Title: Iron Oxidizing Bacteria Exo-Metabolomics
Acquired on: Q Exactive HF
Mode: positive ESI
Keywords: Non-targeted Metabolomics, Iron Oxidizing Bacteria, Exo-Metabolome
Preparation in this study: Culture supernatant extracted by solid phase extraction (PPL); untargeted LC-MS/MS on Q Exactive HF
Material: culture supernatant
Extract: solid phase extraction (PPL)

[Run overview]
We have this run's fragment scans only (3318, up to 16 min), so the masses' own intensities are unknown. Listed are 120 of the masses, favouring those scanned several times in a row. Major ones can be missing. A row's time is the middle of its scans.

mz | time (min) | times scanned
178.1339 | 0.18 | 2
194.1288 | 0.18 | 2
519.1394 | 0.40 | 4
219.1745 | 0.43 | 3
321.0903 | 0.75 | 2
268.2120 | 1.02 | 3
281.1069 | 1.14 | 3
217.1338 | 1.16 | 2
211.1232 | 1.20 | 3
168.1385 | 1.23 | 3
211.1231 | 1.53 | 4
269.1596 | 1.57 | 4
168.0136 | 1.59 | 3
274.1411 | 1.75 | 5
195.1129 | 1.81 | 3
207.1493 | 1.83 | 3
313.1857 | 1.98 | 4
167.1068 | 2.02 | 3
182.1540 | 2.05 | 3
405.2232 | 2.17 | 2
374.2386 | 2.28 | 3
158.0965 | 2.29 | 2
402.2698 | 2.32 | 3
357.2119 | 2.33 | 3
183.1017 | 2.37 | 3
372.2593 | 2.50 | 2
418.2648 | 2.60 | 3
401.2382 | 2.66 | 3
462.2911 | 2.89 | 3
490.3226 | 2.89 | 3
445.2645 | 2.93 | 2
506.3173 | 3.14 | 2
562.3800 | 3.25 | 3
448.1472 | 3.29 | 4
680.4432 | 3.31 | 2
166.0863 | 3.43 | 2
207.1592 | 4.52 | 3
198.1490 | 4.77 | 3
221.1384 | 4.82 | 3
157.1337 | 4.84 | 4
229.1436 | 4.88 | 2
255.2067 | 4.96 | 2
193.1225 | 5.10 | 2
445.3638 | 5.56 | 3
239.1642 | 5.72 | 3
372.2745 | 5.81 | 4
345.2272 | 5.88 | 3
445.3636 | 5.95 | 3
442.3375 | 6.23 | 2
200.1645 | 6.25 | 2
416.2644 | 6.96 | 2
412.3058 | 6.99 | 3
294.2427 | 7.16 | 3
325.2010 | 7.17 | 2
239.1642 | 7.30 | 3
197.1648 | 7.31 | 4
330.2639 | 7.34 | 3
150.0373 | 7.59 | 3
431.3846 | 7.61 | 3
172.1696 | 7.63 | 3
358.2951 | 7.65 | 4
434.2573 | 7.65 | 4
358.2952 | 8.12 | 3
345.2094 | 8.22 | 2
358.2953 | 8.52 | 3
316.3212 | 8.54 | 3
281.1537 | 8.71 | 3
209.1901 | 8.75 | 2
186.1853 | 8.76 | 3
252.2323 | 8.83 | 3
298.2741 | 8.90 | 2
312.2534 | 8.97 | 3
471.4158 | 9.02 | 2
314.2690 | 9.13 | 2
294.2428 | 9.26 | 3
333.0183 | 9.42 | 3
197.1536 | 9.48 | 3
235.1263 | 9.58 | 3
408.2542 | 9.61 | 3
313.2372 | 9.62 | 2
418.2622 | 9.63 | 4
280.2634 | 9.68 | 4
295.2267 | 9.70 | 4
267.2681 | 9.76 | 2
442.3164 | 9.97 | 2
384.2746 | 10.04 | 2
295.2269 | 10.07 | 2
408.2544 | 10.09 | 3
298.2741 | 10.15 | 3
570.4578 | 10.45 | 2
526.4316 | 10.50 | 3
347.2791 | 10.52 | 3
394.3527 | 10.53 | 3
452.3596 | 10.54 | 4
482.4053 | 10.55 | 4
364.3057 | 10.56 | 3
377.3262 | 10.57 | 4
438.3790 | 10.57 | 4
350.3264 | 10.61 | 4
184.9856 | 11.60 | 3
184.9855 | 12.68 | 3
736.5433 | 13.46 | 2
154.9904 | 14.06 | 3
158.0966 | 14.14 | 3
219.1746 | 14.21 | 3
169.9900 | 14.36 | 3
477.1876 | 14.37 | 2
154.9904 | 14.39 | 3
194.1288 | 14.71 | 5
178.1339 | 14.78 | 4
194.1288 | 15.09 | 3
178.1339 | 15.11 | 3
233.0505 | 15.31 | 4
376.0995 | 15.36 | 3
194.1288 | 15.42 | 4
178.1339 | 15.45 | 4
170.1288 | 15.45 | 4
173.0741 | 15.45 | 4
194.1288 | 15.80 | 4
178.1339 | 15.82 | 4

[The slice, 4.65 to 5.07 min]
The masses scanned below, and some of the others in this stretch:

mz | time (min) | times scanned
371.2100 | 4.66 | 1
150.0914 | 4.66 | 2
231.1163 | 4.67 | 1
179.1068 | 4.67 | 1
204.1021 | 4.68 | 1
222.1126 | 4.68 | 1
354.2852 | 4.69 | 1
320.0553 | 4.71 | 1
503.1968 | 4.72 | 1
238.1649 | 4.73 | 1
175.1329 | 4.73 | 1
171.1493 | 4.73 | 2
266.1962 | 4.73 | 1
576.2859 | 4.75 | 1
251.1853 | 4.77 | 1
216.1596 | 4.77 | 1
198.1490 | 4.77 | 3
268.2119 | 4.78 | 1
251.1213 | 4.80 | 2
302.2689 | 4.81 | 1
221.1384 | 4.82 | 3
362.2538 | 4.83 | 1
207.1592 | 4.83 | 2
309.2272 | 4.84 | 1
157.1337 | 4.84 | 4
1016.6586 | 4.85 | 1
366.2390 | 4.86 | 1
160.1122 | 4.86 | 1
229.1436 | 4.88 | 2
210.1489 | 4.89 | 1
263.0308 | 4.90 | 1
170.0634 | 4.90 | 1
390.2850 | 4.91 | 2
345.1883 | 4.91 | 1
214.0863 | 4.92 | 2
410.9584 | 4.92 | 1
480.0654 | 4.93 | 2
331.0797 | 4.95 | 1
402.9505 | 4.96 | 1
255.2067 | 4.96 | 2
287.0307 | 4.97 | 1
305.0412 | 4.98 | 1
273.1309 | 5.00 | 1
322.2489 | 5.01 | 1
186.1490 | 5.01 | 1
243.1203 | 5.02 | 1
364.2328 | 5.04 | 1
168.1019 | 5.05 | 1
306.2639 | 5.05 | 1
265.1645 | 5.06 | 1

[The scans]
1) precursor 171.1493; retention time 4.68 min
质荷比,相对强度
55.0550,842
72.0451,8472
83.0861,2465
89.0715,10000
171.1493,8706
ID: Ion C9H19N2O+, likely [M+H]+ of C9H18N2O; structure open.
Annotated peaks:
  171.1493 precursor
  89.0715 C3H9N2O+
  83.0861 C6H11+
  72.0451 C3H6NO+
  55.0550 C4H7+
Possible structures for C9H18N2O [M+H]+ (probability):
  3-Cyclohexyl-1,1-dimethylurea, CN(C)C(=O)NC1CCCCC1, p=0.14
  something else, p=0.86

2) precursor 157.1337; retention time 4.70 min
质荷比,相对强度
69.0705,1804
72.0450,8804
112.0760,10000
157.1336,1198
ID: Ion C8H17N2O+, likely [M+H]+ of C8H16N2O; structure open.
Annotated peaks:
  157.1336 precursor
  112.0760 C6H10NO+
  72.0450 C3H6NO+
  69.0705 C5H9+
Possible structures for C8H16N2O [M+H]+ (probability):
  N,N-dimethylpiperidine-1-carboxamide, CN(C)C(=O)N1CCCCC1, p=0.43
  something else, p=0.57

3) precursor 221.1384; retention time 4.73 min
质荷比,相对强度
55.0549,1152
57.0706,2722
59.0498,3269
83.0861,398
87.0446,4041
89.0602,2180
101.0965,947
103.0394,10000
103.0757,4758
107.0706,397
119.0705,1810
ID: Ion C10H21O5+, likely [M+H]+ of C10H20O5; structure open.
Annotated peaks:
  119.0705 C5H11O3+
  103.0757 C5H11O2+
  103.0394 C4H7O3+
  101.0965 C6H13O+
  89.0602 C4H9O2+
  87.0446 C4H7O2+
  59.0498 C3H7O+
  57.0706 C4H9+
  55.0549 C4H7+
Possible structures for C10H20O5 [M+H]+ (probability):
  2-[2-(2-butoxyethoxy)ethoxy]acetic acid, CCCCOCCOCCOCC(=O)O, p=0.34
  something else, p=0.66

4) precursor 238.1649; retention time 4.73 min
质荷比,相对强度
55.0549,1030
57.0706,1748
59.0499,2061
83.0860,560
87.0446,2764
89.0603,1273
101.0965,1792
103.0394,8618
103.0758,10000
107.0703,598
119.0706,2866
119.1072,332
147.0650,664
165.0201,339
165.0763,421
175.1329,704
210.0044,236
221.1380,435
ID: Ion C10H24NO5+, likely [M+NH4]+ of C10H20O5; structure open. Likely class: Carboxylic acids and derivatives.
Annotated peaks:
  175.1329 C9H19O3+
  165.0763 C6H13O5+
  119.0706 C5H11O3+
  107.0703 C4H11O3+
  103.0758 C5H11O2+
  103.0394 C4H7O3+
  101.0965 C6H13O+
  89.0603 C4H9O2+
  87.0446 C4H7O2+
  83.0860 C6H11+
  59.0499 C3H7O+
  57.0706 C4H9+
  55.0549 C4H7+
Possible structures for C10H20O5 [M+NH4]+ (probability):
  2-[2-(2-butoxyethoxy)ethoxy]acetic acid, CCCCOCCOCCOCC(=O)O, p=0.42
  something else, p=0.58

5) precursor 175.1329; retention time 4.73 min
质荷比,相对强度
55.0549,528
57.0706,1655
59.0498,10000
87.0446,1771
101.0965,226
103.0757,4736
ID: Ion formula C9H19O3+; adduct and structure open.
Annotated peaks:
  103.0757 C5H11O2+
  87.0446 C4H7O2+
  59.0498 C3H7O+
  57.0706 C4H9+
  55.0549 C4H7+

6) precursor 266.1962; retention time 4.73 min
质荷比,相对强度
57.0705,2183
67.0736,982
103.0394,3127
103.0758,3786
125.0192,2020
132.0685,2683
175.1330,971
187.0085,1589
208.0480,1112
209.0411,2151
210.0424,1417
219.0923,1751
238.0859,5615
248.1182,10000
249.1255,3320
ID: By mass alone: 103.0758 C5H11O2+, 57.0705 C4H9+. No confident formula. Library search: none.

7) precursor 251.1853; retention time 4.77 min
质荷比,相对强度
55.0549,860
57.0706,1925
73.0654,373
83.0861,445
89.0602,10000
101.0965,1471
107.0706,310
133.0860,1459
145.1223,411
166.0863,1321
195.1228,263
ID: C12H26O5, seen as [M+H]+. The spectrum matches Tetraethyleneglycol monobutyl ether, CCCCOCCOCCOCCOCCO (MSI level 2).
Annotated peaks:
  195.1228 C8H19O5+ (piece *OCCOCCOCCOCCO)
  145.1223 C8H17O2+ (piece *CCOCCOCCCC)
  133.0860 C6H13O3+ (piece *CCOCCOCCO)
  107.0706 C4H11O3+ (piece *OCCOCCO)
  101.0965 C6H13O+ (piece *CCOCCCC)
  89.0602 C4H9O2+ (piece *CCOCCO)
  83.0861 C6H11+
  73.0654 C4H9O+ (piece *OCCCC)
  57.0706 C4H9+ (piece *CCCC)
  55.0549 C4H7+

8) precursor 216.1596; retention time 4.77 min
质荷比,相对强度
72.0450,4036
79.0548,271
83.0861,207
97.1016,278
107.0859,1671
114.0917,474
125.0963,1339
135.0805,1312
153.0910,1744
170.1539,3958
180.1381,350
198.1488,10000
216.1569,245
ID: Ion C11H22NO3+, likely [M+H]+ of C11H21NO3; structure open. Likely class: Fatty Acyls.
Annotated peaks:
  198.1488 C11H20NO2+
  170.1539 C10H20NO+
  153.0910 C9H13O2+
  135.0805 C9H11O+
  125.0963 C8H13O+
  114.0917 C6H12NO+
  107.0859 C8H11+
  72.0450 C3H6NO+
Possible structures for C11H21NO3 [M+H]+ (probability):
  CN(C)C(=O)CCCCCCCC(=O)O (in silico), p=0.22
  something else, p=0.78

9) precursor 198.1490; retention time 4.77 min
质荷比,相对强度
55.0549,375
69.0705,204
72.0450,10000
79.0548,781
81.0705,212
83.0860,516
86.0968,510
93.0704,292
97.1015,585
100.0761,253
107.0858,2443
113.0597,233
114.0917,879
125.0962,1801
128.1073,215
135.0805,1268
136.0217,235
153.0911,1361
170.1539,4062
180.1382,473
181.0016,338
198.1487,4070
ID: Comes out with scan 8, and together they fit one molecule, C11H21NO3, as [M+H]+ there and [M+H-H2O]+ here. That would make the ion C11H20NO2+.
Annotated peaks:
  198.1487 precursor
  180.1382 C11H18NO+
  170.1539 C10H20NO+
  153.0911 C9H13O2+
  135.0805 C9H11O+
  125.0962 C8H13O+
  114.0917 C6H12NO+
  107.0858 C8H11+
  97.1015 C7H13+
  86.0968 C5H12N+
  83.0860 C6H11+
  79.0548 C6H7+
  72.0450 C3H6NO+

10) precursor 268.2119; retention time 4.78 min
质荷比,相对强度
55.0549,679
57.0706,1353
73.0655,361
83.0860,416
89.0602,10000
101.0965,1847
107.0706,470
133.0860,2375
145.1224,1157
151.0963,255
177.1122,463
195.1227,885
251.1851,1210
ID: Comes out with scan 7, and the two masses fit one molecule, C12H26O5, as [M+H]+ there and [M+NH4]+ here. [M+NH4]+ of C12H26O5: Tetraethyleneglycol monobutyl ether, CCCCOCCOCCOCCOCCO. Likely class: Organooxygen compounds.
Annotated peaks:
  195.1227 C8H19O5+ (piece *OCCOCCOCCOCCO)
  145.1224 C8H17O2+ (piece *CCOCCOCCCC)
  133.0860 C6H13O3+ (piece *CCOCCOCCO)
  107.0706 C4H11O3+ (piece *OCCOCCO)
  101.0965 C6H13O+ (piece *CCOCCCC)
  89.0602 C4H9O2+ (piece *CCOCCO)
  83.0860 C6H11+
  57.0706 C4H9+ (piece *CCCC)
  55.0549 C4H7+
Possible structures for C12H26O5 [M+NH4]+ (probability):
  Tetraethyleneglycol monobutyl ether, CCCCOCCOCCOCCOCCO, p=0.90
  something else, p=0.10

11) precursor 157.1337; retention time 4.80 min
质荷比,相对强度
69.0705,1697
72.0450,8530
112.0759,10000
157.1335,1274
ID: Ion C8H17N2O+, likely [M+H]+ of C8H16N2O; structure open.
Annotated peaks:
  157.1335 precursor
  112.0759 C6H10NO+
  72.0450 C3H6NO+
  69.0705 C5H9+
Possible structures for C8H16N2O [M+H]+ (probability):
  N,N-dimethylpiperidine-1-carboxamide, CN(C)C(=O)N1CCCCC1, p=0.43
  something else, p=0.57

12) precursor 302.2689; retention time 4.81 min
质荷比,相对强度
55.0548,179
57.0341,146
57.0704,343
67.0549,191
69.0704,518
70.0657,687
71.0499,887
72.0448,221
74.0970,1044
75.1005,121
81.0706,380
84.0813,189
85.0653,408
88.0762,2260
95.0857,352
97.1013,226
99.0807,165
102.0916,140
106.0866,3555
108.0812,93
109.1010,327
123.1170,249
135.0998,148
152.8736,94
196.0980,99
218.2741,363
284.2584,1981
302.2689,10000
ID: Ion formula C17H36NO3+; adduct and structure open.
Annotated peaks:
  302.2689 precursor
  284.2584 C17H34NO2+
  123.1170 C9H15+
  109.1010 C8H13+
  106.0866 C4H12NO2+
  99.0807 C6H11O+
  97.1013 C7H13+
  95.0857 C7H11+
  88.0762 C4H10NO+
  85.0653 C5H9O+
  84.0813 C5H10N+
  81.0706 C6H9+
  74.0970 C4H12N+
  72.0448 C3H6NO+
  71.0499 C4H7O+
  70.0657 C4H8N+
  69.0704 C5H9+
  67.0549 C5H7+
  57.0704 C4H9+
  57.0341 C3H5O+
  55.0548 C4H7+

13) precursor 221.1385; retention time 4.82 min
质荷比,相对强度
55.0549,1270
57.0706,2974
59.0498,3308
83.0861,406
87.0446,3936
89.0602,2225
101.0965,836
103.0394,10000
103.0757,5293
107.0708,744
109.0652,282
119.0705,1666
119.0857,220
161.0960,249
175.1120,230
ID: Ion C10H21O5+, likely [M+H]+ of C10H20O5; structure open.
Annotated peaks:
  119.0705 C5H11O3+
  107.0708 C4H11O3+
  103.0757 C5H11O2+
  103.0394 C4H7O3+
  101.0965 C6H13O+
  89.0602 C4H9O2+
  87.0446 C4H7O2+
  83.0861 C6H11+
  59.0498 C3H7O+
  57.0706 C4H9+
  55.0549 C4H7+
Possible structures for C10H20O5 [M+H]+ (probability):
  2-[2-(2-butoxyethoxy)ethoxy]acetic acid, CCCCOCCOCCOCC(=O)O, p=0.34
  something else, p=0.66

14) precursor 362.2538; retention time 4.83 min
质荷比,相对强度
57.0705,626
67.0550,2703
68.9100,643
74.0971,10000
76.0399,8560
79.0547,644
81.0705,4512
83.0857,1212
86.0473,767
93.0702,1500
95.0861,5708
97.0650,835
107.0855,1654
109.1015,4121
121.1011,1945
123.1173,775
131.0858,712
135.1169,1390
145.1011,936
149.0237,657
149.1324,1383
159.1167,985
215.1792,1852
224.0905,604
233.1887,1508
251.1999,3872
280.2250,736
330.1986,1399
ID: Ion C18H36NO6+, likely [M+H]+ of C18H35NO6; structure open. Likely class: Carboxylic acids and derivatives.
Annotated peaks:
  215.1792 C16H23+
  159.1167 C12H15+
  149.1324 C11H17+
  149.0237 C8H5O3+
  145.1011 C11H13+
  135.1169 C10H15+
  131.0858 C10H11+
  123.1173 C9H15+
  121.1011 C9H13+
  109.1015 C8H13+
  107.0855 C8H11+
  97.0650 C6H9O+
  95.0861 C7H11+
  93.0702 C7H9+
  83.0857 C6H11+
  81.0705 C6H9+
  79.0547 C6H7+
  76.0399 C2H6NO2+
  74.0971 C4H12N+
  67.0550 C5H7+
  57.0705 C4H9+
Possible structures for C18H35NO6 [M+H]+ (probability):
  O=C(O)CNC(=O)CCCCCCCC(O)C(O)CCCCCCO (in silico), p=0.16
  something else, p=0.84

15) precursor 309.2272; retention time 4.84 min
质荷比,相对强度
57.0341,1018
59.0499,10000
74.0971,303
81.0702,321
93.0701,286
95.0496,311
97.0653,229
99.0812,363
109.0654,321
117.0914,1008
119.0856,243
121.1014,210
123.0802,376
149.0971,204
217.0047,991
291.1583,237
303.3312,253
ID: Ion C15H33O6+, likely [M+H]+ of C15H32O6; structure open. Likely class: Organooxygen compounds.
Annotated peaks:
  117.0914 C6H13O2+
  59.0499 C3H7O+
  57.0341 C3H5O+
Possible structures for C15H32O6 [M+H]+ (probability):
  PPG (5), CC(O)COC(C)COC(C)COC(C)COC(C)CO, p=0.28
  CC(O)COCC(C)OC(C)COCC(C)OC(C)CO, p=0.08
  CC(O)COC(C)COCC(C)OCC(C)OCC(C)O, p=0.04
  OCCCOCCCOCCCOCCCOCCCO, p=0.03
  something else, p=0.57

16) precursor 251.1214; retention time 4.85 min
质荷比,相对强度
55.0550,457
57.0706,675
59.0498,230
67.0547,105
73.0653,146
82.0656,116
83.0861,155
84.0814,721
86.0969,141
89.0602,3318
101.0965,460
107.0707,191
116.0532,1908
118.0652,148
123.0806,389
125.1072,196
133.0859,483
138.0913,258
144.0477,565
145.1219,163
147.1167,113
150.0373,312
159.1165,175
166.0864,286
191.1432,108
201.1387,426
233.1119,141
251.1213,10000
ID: By mass alone: 138.0913 C8H12NO+, 123.0806 C8H11O+, 107.0707 C4H11O3+, 84.0814 C5H10N+, 59.0498 C3H7O+. Often a marker: 84.0814 (lysine or pipecolate immonium); isomers are possible. No confident formula. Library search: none.

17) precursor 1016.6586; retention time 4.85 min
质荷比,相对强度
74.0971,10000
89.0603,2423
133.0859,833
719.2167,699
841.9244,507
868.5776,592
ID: By mass alone: 133.0859 C6H13O3+, 89.0603 C4H9O2+, 74.0971 C4H12N+. Often a marker: 89.0603 (polyethylene glycol unit); isomers are possible. No confident formula. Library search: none.

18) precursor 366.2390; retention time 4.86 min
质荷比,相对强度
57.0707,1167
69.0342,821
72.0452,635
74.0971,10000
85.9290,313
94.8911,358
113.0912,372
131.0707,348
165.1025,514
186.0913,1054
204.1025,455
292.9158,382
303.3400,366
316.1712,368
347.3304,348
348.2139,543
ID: By mass alone: 165.1025 C9H13N2O+, 74.0971 C4H12N+, 69.0342 C4H5O+. Ranked ion formulas (unconfirmed): C19H32N3O4+, score 0.31. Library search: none.

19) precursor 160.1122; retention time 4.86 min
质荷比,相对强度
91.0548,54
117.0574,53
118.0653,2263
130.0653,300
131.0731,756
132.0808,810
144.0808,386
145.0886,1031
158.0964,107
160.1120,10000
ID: Ion formula C11H14N+; adduct and structure open.
Annotated peaks:
  160.1120 precursor
  145.0886 C10H11N+•
  144.0808 C10H10N+
  132.0808 C9H10N+
  131.0731 C9H9N+•
  130.0653 C9H8N+
  118.0653 C8H8N+

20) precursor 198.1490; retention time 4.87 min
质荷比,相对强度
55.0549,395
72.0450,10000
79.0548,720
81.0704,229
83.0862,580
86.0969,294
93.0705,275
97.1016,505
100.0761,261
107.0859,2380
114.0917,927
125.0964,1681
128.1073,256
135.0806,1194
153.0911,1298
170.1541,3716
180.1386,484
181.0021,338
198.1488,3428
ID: Comes out with scan 8, and together they fit one molecule, C11H21NO3, as [M+H]+ there and [M+H-H2O]+ here. The ion is then C11H20NO2+.
Annotated peaks:
  198.1488 precursor
  180.1386 C11H18NO+
  170.1541 C10H20NO+
  153.0911 C9H13O2+
  135.0806 C9H11O+
  125.0964 C8H13O+
  114.0917 C6H12NO+
  107.0859 C8H11+
  97.1016 C7H13+
  83.0862 C6H11+
  79.0548 C6H7+
  72.0450 C3H6NO+

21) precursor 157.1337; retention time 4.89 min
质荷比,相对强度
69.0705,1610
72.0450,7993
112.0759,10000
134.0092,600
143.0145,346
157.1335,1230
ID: Ion C8H17N2O+, likely [M+H]+ of C8H16N2O; structure open.
Annotated peaks:
  157.1335 precursor
  112.0759 C6H10NO+
  72.0450 C3H6NO+
  69.0705 C5H9+
Possible structures for C8H16N2O [M+H]+ (probability):
  N,N-dimethylpiperidine-1-carboxamide, CN(C)C(=O)N1CCCCC1, p=0.43
  something else, p=0.57

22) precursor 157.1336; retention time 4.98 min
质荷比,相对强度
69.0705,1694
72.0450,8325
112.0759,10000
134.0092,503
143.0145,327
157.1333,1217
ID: Ion C8H17N2O+, likely [M+H]+ of C8H16N2O; structure open.
Annotated peaks:
  157.1333 precursor
  112.0759 C6H10NO+
  72.0450 C3H6NO+
  69.0705 C5H9+
Possible structures for C8H16N2O [M+H]+ (probability):
  N,N-dimethylpiperidine-1-carboxamide, CN(C)C(=O)N1CCCCC1, p=0.43
  something else, p=0.57

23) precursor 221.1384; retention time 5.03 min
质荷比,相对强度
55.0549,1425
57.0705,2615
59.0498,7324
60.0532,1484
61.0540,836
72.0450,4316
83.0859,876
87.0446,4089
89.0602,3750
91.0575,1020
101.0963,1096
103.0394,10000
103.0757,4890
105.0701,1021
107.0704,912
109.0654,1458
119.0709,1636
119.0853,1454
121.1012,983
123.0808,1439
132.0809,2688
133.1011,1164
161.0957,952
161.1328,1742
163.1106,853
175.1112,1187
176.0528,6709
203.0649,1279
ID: Ion formula C10H21O5+; adduct and structure open.
Annotated peaks:
  123.0808 C8H11O+
  121.1012 C9H13+
  119.0853 C9H11+
  119.0709 C5H11O3+
  109.0654 C7H9O+
  107.0704 C4H11O3+
  105.0701 C8H9+
  103.0757 C5H11O2+
  103.0394 C4H7O3+
  101.0963 C6H13O+
  89.0602 C4H9O2+
  87.0446 C4H7O2+
  83.0859 C6H11+
  59.0498 C3H7O+
  57.0705 C4H9+
  55.0549 C4H7+
Possible structures for C10H20O5 [M+H]+ (probability):
  15-Crown-5, C1COCCOCCOCCOCCO1, p=0.23
  3-(2-butoxyethoxy)propyl hydrogen carbonate, CCCCOCCOCCCOC(=O)O, p=0.05
  something else, p=0.72

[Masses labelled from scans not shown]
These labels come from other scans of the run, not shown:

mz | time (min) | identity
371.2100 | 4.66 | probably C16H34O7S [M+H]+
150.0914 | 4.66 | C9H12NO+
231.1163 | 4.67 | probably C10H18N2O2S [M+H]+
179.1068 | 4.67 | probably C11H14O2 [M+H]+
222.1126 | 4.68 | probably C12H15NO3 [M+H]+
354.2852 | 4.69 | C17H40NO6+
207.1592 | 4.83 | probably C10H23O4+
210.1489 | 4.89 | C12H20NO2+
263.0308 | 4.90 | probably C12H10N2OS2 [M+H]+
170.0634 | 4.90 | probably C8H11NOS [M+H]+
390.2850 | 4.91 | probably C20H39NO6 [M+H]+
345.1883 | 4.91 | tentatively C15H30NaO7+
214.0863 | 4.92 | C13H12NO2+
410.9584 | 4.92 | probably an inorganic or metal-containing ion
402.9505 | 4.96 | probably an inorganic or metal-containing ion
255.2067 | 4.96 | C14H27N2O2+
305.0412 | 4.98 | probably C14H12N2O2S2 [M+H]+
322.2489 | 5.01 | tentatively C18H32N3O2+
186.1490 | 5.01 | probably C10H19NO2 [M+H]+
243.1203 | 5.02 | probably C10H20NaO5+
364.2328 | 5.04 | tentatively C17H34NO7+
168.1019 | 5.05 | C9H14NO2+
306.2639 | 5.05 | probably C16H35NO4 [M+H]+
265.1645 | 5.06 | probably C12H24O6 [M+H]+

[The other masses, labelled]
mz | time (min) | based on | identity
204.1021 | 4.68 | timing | probably [M+H-H2O]+ of the molecule that gives 222.1126 (C12H15NO3)
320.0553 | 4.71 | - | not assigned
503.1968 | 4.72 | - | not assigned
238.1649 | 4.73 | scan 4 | probably C10H20O5 [M+NH4]+
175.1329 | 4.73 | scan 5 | C9H19O3+
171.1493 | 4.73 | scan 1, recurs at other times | probably C9H18N2O [M+H]+ (perhaps background, or a peak's tail)
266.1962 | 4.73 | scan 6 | not assigned
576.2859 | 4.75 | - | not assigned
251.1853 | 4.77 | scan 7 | putatively Tetraethyleneglycol monobutyl ether, C12H26O5 [M+H]+, usually a lab contaminant
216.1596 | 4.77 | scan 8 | probably C11H21NO3 [M+H]+
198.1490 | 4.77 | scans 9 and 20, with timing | probably [M+H-H2O]+ of the molecule that gives 216.1596 (C11H21NO3)
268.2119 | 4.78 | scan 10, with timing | probably [M+NH4]+ of the molecule that gives 251.1853 (putatively Tetraethyleneglycol monobutyl ether), usually a lab contaminant
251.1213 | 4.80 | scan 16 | not assigned
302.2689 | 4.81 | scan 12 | C17H36NO3+
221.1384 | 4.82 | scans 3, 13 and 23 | probably C10H20O5 [M+H]+
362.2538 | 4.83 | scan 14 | probably C18H35NO6 [M+H]+
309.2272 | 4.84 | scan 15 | probably C15H32O6 [M+H]+
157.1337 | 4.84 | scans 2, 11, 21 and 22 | probably C8H16N2O [M+H]+
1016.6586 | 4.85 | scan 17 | not assigned
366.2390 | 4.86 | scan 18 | not assigned
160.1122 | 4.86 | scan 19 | C11H14N+
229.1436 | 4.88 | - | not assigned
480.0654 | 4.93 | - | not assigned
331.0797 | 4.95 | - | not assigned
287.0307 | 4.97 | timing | probably [M+H-H2O]+ of the molecule that gives 305.0412 (C14H12N2O2S2)
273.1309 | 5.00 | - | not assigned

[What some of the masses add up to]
- At 4.68 min, 2 masses probably come from one molecule, C12H15NO3: 222.1126 [M+H]+ and 204.1021 [M+H-H2O]+.
- At 4.77 min, 2 masses probably come from one molecule, putatively Tetraethyleneglycol monobutyl ether (C12H26O5), usually a lab contaminant: 251.1853 [M+H]+ and 268.2119 [M+NH4]+.
- At 4.77 min, 2 masses probably come from one molecule, C11H21NO3: 216.1596 [M+H]+ and 198.1490 [M+H-H2O]+.
- At 4.98 min, 2 masses probably come from one molecule, C14H12N2O2S2: 305.0412 [M+H]+ and 287.0307 [M+H-H2O]+.